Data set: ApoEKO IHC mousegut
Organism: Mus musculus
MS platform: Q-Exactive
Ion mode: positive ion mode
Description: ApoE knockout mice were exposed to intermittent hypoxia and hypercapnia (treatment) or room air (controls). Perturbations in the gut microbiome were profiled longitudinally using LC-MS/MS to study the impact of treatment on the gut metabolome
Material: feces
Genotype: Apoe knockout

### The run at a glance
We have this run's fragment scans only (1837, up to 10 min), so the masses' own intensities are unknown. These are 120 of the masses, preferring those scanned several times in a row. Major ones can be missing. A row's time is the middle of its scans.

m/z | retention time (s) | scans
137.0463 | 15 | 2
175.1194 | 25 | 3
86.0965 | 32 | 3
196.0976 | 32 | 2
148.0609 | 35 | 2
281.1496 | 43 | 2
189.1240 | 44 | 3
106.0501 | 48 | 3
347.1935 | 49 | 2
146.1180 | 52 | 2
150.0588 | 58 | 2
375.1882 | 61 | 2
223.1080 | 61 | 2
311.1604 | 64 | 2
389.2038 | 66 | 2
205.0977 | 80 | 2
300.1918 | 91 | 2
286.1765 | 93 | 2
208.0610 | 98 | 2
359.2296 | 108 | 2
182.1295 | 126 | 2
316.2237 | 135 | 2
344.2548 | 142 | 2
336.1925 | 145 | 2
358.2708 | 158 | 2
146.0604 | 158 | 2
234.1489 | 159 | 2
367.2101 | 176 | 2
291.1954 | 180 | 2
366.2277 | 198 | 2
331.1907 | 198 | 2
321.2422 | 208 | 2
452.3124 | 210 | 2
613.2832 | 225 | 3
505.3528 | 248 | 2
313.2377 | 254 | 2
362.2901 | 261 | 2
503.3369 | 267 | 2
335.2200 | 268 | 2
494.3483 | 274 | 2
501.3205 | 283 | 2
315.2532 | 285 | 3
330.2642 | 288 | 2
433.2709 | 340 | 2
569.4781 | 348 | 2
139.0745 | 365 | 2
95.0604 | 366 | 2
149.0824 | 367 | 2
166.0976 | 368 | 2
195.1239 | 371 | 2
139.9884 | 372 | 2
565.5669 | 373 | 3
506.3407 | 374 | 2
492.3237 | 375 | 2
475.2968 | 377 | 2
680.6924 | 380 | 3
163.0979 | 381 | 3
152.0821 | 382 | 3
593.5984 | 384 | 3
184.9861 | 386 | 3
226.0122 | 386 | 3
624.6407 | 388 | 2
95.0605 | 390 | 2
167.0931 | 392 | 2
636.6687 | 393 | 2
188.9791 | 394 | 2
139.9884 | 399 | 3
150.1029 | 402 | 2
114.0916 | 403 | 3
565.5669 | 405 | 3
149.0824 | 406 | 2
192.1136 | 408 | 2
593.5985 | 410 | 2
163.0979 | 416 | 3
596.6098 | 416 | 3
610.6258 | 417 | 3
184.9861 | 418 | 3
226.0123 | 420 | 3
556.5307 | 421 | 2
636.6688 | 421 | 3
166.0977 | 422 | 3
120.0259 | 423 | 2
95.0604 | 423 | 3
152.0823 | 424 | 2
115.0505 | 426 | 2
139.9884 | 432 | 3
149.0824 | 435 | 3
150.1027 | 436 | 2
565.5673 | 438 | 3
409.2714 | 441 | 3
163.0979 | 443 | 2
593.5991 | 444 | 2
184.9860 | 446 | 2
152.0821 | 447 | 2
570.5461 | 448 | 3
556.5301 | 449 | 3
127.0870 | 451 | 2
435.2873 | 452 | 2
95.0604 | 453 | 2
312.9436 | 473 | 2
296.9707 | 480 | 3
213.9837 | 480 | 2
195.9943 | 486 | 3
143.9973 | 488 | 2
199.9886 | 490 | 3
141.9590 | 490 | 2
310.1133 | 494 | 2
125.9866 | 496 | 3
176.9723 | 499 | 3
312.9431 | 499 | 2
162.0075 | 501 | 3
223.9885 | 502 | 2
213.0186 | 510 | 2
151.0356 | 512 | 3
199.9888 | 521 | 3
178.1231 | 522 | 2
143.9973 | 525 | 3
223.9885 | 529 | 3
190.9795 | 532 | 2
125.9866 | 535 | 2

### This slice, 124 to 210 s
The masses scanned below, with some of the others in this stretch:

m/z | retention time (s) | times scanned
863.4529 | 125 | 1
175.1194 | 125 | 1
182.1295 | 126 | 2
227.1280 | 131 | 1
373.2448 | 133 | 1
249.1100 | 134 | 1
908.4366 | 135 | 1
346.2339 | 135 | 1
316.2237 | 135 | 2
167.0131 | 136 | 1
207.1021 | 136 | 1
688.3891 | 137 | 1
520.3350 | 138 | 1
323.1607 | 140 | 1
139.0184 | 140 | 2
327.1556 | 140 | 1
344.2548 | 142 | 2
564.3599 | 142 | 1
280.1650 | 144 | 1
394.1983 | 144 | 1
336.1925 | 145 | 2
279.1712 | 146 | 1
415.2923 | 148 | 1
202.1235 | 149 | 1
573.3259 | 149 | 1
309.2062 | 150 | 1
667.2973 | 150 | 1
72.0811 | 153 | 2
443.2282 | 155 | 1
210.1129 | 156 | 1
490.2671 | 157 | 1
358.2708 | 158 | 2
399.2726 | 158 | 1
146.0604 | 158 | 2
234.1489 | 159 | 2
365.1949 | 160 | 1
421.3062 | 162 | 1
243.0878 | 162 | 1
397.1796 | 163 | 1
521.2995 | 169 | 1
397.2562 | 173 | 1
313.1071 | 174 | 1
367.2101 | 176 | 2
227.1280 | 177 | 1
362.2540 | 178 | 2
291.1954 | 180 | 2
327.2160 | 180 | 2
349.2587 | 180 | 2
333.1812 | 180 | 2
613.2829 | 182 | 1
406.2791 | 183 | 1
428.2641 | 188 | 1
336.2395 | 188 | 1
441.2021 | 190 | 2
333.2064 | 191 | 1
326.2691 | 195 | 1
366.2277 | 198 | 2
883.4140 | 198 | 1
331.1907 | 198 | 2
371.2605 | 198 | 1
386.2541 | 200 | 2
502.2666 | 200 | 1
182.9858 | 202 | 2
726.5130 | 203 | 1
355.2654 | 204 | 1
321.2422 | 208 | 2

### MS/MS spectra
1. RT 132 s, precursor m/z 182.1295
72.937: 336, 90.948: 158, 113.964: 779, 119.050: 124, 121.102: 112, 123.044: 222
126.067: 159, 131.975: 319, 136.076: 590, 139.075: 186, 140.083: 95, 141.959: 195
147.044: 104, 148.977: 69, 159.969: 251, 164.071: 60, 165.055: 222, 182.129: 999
Ion formula probably C9H16N3O+. A better scan would help confirm this. Some main peaks are unassigned, so the spectrum may be mixed.

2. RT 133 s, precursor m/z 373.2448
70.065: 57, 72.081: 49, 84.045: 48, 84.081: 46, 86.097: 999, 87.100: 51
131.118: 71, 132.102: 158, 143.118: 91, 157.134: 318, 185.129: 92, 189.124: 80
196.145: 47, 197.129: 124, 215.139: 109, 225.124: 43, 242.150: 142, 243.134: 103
Tentatively Gln-Leu-Ile, CCC(C)C(NC(=O)C(CC(C)C)NC(=O)C(N)CCC(N)=O)C(=O)O or a related isomer (C17H32N4O5, [M+H]+). Estimated probability 0.51. Likely class: Carboxylic acids and derivatives.
Annotated peaks:
243.134: C11H19N2O4+
242.150: C11H20N3O3+
225.124: C11H17N2O3+
215.139: C10H19N2O3+
197.129: C10H17N2O2+
196.145: C10H18N3O+
189.124: C8H17N2O3+
185.129: C9H17N2O2+
157.134: C8H17N2O+
143.118: C7H15N2O+
132.102: C6H14NO2+
131.118: C6H15N2O+
86.097: C5H12N+
84.081: C5H10N+
84.045: C4H6NO+
72.081: C4H10N+
70.065: C4H8N+

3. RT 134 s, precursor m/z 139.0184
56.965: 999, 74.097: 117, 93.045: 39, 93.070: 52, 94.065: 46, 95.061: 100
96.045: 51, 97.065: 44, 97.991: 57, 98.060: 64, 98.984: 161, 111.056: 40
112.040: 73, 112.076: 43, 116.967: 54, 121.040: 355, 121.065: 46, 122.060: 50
Reads as inorganic or metal-containing ion. A better scan would help confirm this. Estimated probability 0.68.

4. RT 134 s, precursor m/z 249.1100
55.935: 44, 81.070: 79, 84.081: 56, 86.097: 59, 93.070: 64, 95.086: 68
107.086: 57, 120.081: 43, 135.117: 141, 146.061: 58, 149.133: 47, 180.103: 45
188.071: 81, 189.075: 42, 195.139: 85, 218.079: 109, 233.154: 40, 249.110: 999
Low-mass fragments fit 149.133 C11H17+, 135.117 C10H15+, 120.081 C8H10N+, 107.086 C8H11+, 95.086 C7H11+, 93.070 C7H9+, 86.097 C5H12N+, 84.081 C5H10N+, 81.070 C6H9+. Possible markers: 120.081 (phenylalanine immonium), 86.097 (leucine or isoleucine immonium), 84.081 (lysine or pipecolate immonium).

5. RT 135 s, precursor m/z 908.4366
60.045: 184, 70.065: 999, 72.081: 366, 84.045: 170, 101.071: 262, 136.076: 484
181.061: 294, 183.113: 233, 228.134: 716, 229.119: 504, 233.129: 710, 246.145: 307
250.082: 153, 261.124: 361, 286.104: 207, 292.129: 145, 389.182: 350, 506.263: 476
Ion formula probably C40H62N9O15+. Estimated probability 0.57.
Annotated peaks:
292.129: C14H18N3O4+
286.104: C11H16N3O6+
261.124: C14H17N2O3+
250.082: C11H12N3O4+
246.145: C10H20N3O4+
233.129: C13H17N2O2+
229.119: C10H17N2O4+
228.134: C10H18N3O3+
183.113: C9H15N2O2+
181.061: C8H9N2O3+
136.076: C8H10NO+
101.071: C4H9N2O+
84.045: C4H6NO+
72.081: C4H10N+
70.065: C4H8N+
60.045: C2H6NO+

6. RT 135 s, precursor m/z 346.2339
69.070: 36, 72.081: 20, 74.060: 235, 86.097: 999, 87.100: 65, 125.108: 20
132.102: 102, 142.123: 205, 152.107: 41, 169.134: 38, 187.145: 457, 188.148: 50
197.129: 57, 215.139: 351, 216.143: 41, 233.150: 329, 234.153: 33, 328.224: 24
Ion C16H32N3O5+, likely [M+H]+ of C16H31N3O5; structure open. Estimated probability 0.97. Likely class: Polypeptides.
Annotated peaks:
233.150: C10H21N2O4+
215.139: C10H19N2O3+
197.129: C10H17N2O2+
187.145: C9H19N2O2+
152.107: C9H14NO+
142.123: C8H16NO+
132.102: C6H14NO2+
86.097: C5H12N+
74.060: C3H8NO+
Candidates for C16H31N3O5 [M+H]+, with the chance of each:
13% Thr-Ile-Ile, CCC(C)C(NC(=O)C(NC(=O)C(N)C(C)O)C(C)CC)C(=O)O
7% Thr-Ile-Leu, CCC(C)C(NC(=O)C(N)C(C)O)C(=O)NC(CC(C)C)C(=O)O
5% Thr-Leu-Ile, CCC(C)C(NC(=O)C(CC(C)C)NC(=O)C(N)C(C)O)C(=O)O
75% other

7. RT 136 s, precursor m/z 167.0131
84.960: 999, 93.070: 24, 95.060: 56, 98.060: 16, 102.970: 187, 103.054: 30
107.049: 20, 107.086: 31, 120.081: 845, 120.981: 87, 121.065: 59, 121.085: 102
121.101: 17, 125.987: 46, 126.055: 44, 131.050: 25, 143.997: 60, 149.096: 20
Reads as calcium adduct ion (CaC5H7N2O2+). A better scan would help confirm this. Estimated probability 0.84.

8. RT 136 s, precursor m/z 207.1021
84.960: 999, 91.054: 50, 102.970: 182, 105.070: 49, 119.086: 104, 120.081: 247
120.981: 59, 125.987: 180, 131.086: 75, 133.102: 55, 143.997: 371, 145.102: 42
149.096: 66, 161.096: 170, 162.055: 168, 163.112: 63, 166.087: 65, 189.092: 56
Precursor loses CH2O2 to 161.096. Low-mass fragments fit 163.112 C11H15O+, 149.096 C10H13O+, 133.102 C10H13+, 131.086 C10H11+, 119.086 C9H11+, 91.054 C7H7+.

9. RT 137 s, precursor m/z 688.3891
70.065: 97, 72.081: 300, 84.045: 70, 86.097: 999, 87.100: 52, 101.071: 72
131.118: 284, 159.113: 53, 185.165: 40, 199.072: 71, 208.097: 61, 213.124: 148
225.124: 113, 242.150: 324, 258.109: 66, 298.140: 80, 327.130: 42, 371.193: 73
Ion C30H54N7O11+, likely [M+H]+ of C30H53N7O11; structure open. Estimated probability 0.75.
Annotated peaks:
298.140: C13H20N3O5+
258.109: C10H16N3O5+
242.150: C11H20N3O3+
225.124: C11H17N2O3+
213.124: C10H17N2O3+
208.097: C11H14NO3+
199.072: C8H11N2O4+
159.113: C7H15N2O2+
131.118: C6H15N2O+
101.071: C4H9N2O+
86.097: C5H12N+
84.045: C4H6NO+
72.081: C4H10N+
70.065: C4H8N+

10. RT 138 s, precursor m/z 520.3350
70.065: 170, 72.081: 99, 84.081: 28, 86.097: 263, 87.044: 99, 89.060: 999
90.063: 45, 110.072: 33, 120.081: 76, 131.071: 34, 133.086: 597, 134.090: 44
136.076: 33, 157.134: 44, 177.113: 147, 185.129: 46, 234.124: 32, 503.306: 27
Ion formula probably C22H50NO12+. Estimated probability 0.81. Likely class: Organooxygen compounds.
Annotated peaks:
177.113: C8H17O4+
133.086: C6H13O3+
89.060: C4H9O2+
87.044: C4H7O2+

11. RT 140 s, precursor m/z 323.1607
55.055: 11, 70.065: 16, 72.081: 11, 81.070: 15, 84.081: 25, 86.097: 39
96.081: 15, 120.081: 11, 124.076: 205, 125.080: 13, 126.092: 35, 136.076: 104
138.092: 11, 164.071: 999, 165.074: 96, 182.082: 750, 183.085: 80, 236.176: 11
Ion formula probably C16H23N2O5+. Estimated probability 0.51.
Annotated peaks:
182.082: C9H12NO3+
164.071: C9H10NO2+
136.076: C8H10NO+
124.076: C7H10NO+

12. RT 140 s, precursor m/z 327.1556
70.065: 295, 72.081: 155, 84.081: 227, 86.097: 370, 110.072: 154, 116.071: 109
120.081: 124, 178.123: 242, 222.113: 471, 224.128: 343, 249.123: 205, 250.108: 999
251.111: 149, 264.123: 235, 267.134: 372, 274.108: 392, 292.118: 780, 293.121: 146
Ion formula probably C15H23N2O6+. Estimated probability 0.52.
Annotated peaks:
292.118: C15H18NO5+ (loss of H2O + NH3)
274.108: C15H16NO4+ (loss of 2 H2O + NH3)
267.134: C13H19N2O4+ (loss of C2H4O2)
264.123: C14H18NO4+ (loss of CH5NO2)
250.108: C13H16NO4+ (loss of C2H7NO2)
249.123: C13H17N2O3+ (loss of C2H6O3)
224.128: C12H18NO3+
222.113: C12H16NO3+
178.123: C11H16NO+
120.081: C8H10N+
116.071: C5H10NO2+
86.097: C5H12N+
84.081: C5H10N+
72.081: C4H10N+
70.065: C4H8N+

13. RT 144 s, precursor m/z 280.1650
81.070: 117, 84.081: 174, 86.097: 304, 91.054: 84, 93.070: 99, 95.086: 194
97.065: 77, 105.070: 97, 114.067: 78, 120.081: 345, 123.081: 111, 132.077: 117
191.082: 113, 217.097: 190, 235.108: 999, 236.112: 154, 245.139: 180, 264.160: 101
Ion formula probably C14H22N3O3+. Estimated probability 0.66.
Annotated peaks:
235.108: C12H15N2O3+ (loss of C2H7N)
217.097: C12H13N2O2+
191.082: C10H11N2O2+ (loss of C4H11NO)
132.077: C4H10N3O2+
123.081: C8H11O+
120.081: C8H10N+
114.067: C4H8N3O+
105.070: C8H9+
97.065: C6H9O+
95.086: C7H11+
93.070: C7H9+
91.054: C7H7+
86.097: C5H12N+
84.081: C5H10N+
81.070: C6H9+

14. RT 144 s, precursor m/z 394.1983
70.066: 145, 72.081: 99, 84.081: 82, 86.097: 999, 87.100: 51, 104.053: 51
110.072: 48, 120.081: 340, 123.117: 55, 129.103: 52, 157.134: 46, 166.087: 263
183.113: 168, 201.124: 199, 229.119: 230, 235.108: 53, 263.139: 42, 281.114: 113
Ion C19H28N3O6+, likely [M+H]+ of C19H27N3O6; structure open. Estimated probability 0.98.
Annotated peaks:
281.114: C13H17N2O5+
263.139: C14H19N2O3+
235.108: C12H15N2O3+
229.119: C10H17N2O4+
201.124: C9H17N2O3+
183.113: C9H15N2O2+
166.087: C9H12NO2+
157.134: C8H17N2O+
129.103: C6H13N2O+
123.117: C9H15+
120.081: C8H10N+
110.072: C5H8N3+
86.097: C5H12N+
84.081: C5H10N+
72.081: C4H10N+
70.066: C4H8N+

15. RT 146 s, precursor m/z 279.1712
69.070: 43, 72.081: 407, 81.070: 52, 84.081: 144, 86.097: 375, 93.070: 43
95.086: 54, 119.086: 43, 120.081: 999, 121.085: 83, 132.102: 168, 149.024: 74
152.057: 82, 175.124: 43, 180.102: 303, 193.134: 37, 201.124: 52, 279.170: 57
Ion C15H23N2O3+, likely [M+H]+ of C15H22N2O3; structure open. Estimated probability 0.83. Likely class: Carboxylic acids and derivatives.
Annotated peaks:
279.170: C15H23N2O3+ precursor
201.124: C9H17N2O3+ (loss of C6H6)
180.102: C10H14NO2+ (loss of C5H9NO)
175.124: C11H15N2+
149.024: C8H5O3+
132.102: C6H14NO2+
120.081: C8H10N+
119.086: C9H11+
95.086: C7H11+
93.070: C7H9+
86.097: C5H12N+
84.081: C5H10N+
81.070: C6H9+
72.081: C4H10N+
69.070: C5H9+

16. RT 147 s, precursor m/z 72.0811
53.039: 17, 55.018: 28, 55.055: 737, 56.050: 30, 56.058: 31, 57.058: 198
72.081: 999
Ion formula probably C4H10N+. May be an in-source fragment. Estimated probability 0.87.
Annotated peaks:
72.081: C4H10N+ precursor
56.050: C3H6N+ (loss of CH4)
55.055: C4H7+ (loss of NH3)

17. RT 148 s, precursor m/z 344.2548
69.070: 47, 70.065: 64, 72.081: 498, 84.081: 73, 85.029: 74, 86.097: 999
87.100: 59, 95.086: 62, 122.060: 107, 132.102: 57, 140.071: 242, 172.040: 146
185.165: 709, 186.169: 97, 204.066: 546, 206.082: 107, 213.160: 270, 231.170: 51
Ion C17H34N3O4+, likely [M+H]+ of C17H33N3O4; structure open. Estimated probability 0.93. Likely class: Polypeptides.
Annotated peaks:
231.170: C11H23N2O3+
213.160: C11H21N2O2+
185.165: C10H21N2O+
140.071: C7H10NO2+
132.102: C6H14NO2+
122.060: C7H8NO+
95.086: C7H11+
86.097: C5H12N+
85.029: C4H5O2+
84.081: C5H10N+
72.081: C4H10N+
70.065: C4H8N+
69.070: C5H9+
Candidates for C17H33N3O4 [M+H]+, with the chance of each:
6% Val-Ile-Ile, CCC(C)C(NC(=O)C(NC(=O)C(N)C(C)C)C(C)CC)C(=O)O
4% Val-Ile-Leu, CCC(C)C(NC(=O)C(N)C(C)C)C(=O)NC(CC(C)C)C(=O)O
3% Val-Leu-Ile, CCC(C)C(NC(=O)C(CC(C)C)NC(=O)C(N)C(C)C)C(=O)O
87% other

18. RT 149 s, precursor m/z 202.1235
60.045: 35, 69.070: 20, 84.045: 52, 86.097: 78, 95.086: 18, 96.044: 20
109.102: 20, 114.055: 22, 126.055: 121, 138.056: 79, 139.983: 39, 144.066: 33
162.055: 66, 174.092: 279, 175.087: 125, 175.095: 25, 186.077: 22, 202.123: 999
Ion C13H16NO+, likely [M+H]+ of C13H15NO; structure open.

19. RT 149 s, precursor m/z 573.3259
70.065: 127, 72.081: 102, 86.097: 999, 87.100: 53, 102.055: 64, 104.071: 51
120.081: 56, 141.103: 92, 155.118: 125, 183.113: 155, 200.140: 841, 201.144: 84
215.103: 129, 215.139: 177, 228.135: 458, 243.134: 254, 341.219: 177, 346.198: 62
Ion formula probably C25H45N6O9+. Estimated probability 0.77.
Annotated peaks:
346.198: C15H28N3O6+
243.134: C11H19N2O4+
228.135: C10H18N3O3+
215.139: C10H19N2O3+
215.103: C9H15N2O4+
200.140: C9H18N3O2+
183.113: C9H15N2O2+
155.118: C8H15N2O+
141.103: C7H13N2O+
120.081: C8H10N+
104.071: C4H10NO2+
102.055: C4H8NO2+
86.097: C5H12N+
72.081: C4H10N+
70.065: C4H8N+

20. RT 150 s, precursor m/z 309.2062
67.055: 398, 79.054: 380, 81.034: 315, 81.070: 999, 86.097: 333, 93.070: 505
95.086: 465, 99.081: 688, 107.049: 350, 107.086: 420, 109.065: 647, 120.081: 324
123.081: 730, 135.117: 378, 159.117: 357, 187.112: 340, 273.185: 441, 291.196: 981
Precursor loses H2O to 291.196, 2 H2O to 273.185. Low-mass fragments fit 159.117 C12H15+, 135.117 C10H15+, 123.081 C8H11O+, 120.081 C8H10N+, 109.065 C7H9O+, 107.086 C8H11+, 107.049 C7H7O+, 99.081 C6H11O+, 95.086 C7H11+, 93.070 C7H9+, 86.097 C5H12N+, 81.070 C6H9+, 81.034 C5H5O+, 79.054 C6H7+, 67.055 C5H7+. Possible markers: 120.081 (phenylalanine immonium), 86.097 (leucine or isoleucine immonium).

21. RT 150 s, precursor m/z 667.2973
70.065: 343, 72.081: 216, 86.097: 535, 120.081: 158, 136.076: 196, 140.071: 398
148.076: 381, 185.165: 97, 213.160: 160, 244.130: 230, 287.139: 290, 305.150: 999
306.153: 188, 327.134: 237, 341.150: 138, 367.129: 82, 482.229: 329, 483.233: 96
Ion C34H43N4O10+, likely [M+H]+ of C34H42N4O10; structure open. Estimated probability 0.73.
Annotated peaks:
482.229: C26H32N3O6+
367.129: C20H19N2O5+
341.150: C19H21N2O4+
327.134: C18H19N2O4+
305.150: C16H21N2O4+
287.139: C16H19N2O3+
244.130: C10H18N3O4+
213.160: C11H21N2O2+
185.165: C10H21N2O+
148.076: C9H10NO+
140.071: C7H10NO2+
136.076: C8H10NO+
120.081: C8H10N+
86.097: C5H12N+
72.081: C4H10N+
70.065: C4H8N+
Candidates for C34H42N4O10 [M+H]+, with the chance of each:
7% COC(=O)C1C(=O)c2c([nH]c(CC3NC(=O)C(C)=C3CCO)c2C)C1c1[nH]c(CC2NC(=O)C(C(O)CO)=C2C)c(C)c1CCC(=O)O (in silico)
3% Cc1c(C=O)[nH]c(Cc2[nH]c3c(c2C)C(=O)C(C(=O)O)C3c2[nH]c(CC3NC(=O)C(C(O)CO)C3C)c(C)c2CCC(=O)O)c1CCO (in silico)
90% other

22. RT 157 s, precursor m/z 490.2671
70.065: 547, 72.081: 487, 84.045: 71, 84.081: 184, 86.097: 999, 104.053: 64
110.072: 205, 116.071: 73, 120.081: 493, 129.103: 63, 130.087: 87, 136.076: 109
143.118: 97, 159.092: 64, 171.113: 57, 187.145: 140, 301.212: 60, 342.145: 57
Ion C24H36N5O6+, likely [M+H]+ of C24H35N5O6; structure open. A better scan would help confirm this. Estimated probability 0.87.
Annotated peaks:
342.145: C18H20N3O4+
301.212: C15H29N2O4+
187.145: C9H19N2O2+
171.113: C8H15N2O2+
159.092: C10H11N2+
143.118: C7H15N2O+
136.076: C8H10NO+
130.087: C6H12NO2+
129.103: C6H13N2O+
120.081: C8H10N+
116.071: C5H10NO2+
110.072: C5H8N3+
86.097: C5H12N+
84.081: C5H10N+
84.045: C4H6NO+
72.081: C4H10N+
70.065: C4H8N+
Candidates for C24H35N5O6 [M+H]+, with the chance of each:
6% CC(C)CC(NC(=O)C(Cc1ccccc1)NC(=O)C1CCCN1C(=O)C(N)CC(N)=O)C(=O)O (in silico)
5% CCC(C)C(NC(=O)C(Cc1ccccc1)NC(=O)C1CCCN1C(=O)C(N)CC(N)=O)C(=O)O (in silico)
89% other

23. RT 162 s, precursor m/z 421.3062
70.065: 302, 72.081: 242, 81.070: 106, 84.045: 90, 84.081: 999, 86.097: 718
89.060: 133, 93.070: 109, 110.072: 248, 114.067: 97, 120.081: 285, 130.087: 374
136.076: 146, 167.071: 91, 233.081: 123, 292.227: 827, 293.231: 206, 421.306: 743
Candidate ion formulas, none certain: C24H41N2O4+, score 0.72. Top candidate: [M+H]+ of C24H40N2O4. If C24H41N2O4+: assigned product ions: 292.227 C18H30NO2+, 167.071 C9H11O3+, 136.076 C8H10NO+, 130.087 C6H12NO2+, 120.081 C8H10N+, 93.070 C7H9+, 86.097 C5H12N+, 84.081 C5H10N+, 84.045 C4H6NO+, 81.070 C6H9+, 72.081 C4H10N+, 70.065 C4H8N+.

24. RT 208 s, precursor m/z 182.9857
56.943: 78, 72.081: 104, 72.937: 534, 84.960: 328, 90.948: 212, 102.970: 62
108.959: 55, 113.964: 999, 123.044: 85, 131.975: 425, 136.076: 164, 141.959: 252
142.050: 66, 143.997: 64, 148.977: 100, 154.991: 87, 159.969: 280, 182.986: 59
Reads as inorganic or metal-containing ion. Estimated probability 0.80.

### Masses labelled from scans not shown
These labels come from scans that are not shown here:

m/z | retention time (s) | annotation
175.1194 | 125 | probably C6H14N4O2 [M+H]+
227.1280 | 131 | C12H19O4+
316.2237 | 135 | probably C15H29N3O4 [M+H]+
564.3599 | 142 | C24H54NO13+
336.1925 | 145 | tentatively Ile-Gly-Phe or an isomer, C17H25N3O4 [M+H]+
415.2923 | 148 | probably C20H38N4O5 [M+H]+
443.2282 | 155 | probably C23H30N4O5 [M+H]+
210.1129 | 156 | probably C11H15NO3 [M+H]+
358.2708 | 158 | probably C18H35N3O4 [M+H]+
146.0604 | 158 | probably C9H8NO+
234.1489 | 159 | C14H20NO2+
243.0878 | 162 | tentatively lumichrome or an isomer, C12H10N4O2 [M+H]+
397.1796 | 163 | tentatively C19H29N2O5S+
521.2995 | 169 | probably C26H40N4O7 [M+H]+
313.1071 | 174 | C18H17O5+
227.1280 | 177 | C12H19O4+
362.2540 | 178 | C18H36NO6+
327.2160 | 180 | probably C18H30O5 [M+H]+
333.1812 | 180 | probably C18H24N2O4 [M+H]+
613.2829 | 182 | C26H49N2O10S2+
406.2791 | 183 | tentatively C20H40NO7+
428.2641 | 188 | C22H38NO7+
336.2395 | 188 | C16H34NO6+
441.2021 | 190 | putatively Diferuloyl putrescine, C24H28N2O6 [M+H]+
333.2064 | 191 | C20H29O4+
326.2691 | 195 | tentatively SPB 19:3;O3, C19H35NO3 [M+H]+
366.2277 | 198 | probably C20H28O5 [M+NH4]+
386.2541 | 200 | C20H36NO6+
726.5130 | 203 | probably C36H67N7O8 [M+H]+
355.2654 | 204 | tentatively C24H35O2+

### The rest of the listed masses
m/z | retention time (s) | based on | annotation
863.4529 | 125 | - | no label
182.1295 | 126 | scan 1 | tentatively C9H16N3O+ (the spectrum may be mixed)
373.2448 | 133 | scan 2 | tentatively Gln-Leu-Ile or an isomer, C17H32N4O5 [M+H]+
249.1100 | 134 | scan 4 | no label
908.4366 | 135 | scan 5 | tentatively C40H62N9O15+
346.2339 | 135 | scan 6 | probably C16H31N3O5 [M+H]+
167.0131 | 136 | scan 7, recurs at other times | probably a calcium adduct ion (perhaps background, or a peak's tail)
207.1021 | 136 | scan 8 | no label
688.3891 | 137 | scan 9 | probably C30H53N7O11 [M+H]+
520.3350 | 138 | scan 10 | tentatively C22H50NO12+
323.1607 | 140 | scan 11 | tentatively C16H23N2O5+
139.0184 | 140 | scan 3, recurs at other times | probably an inorganic or metal-containing ion (perhaps background, or a peak's tail)
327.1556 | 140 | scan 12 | tentatively C15H23N2O6+
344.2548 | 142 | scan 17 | probably C17H33N3O4 [M+H]+
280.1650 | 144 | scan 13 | tentatively C14H22N3O3+
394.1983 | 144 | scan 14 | probably C19H27N3O6 [M+H]+
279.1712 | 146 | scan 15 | probably C15H22N2O3 [M+H]+
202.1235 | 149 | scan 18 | probably C13H15NO [M+H]+
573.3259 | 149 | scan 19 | tentatively C25H45N6O9+
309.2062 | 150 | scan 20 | no label
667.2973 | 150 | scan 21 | probably C34H42N4O10 [M+H]+
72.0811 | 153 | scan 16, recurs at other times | tentatively C4H10N+ (perhaps background, or a peak's tail)
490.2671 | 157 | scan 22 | probably C24H35N5O6 [M+H]+
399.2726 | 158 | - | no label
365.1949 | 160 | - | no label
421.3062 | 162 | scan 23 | no label
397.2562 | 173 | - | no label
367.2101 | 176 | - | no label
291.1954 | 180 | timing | probably [M+H-2H2O]+ of the molecule that gives 327.2160 (C18H30O5)
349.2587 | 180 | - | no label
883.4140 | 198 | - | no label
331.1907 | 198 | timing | probably [M+H-H2O]+ of the molecule that gives 366.2277 (C20H28O5)
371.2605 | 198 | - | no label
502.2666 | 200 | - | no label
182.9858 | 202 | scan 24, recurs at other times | probably an inorganic or metal-containing ion (perhaps background, or a peak's tail)
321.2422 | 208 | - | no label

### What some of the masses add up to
- At 180 s, 2 masses probably come from one molecule, C18H30O5: 327.2160 [M+H]+ and 291.1954 [M+H-2H2O]+.
- At 198 s, 2 masses probably come from one molecule, C20H28O5: 366.2277 [M+NH4]+ and 331.1907 [M+H-H2O]+.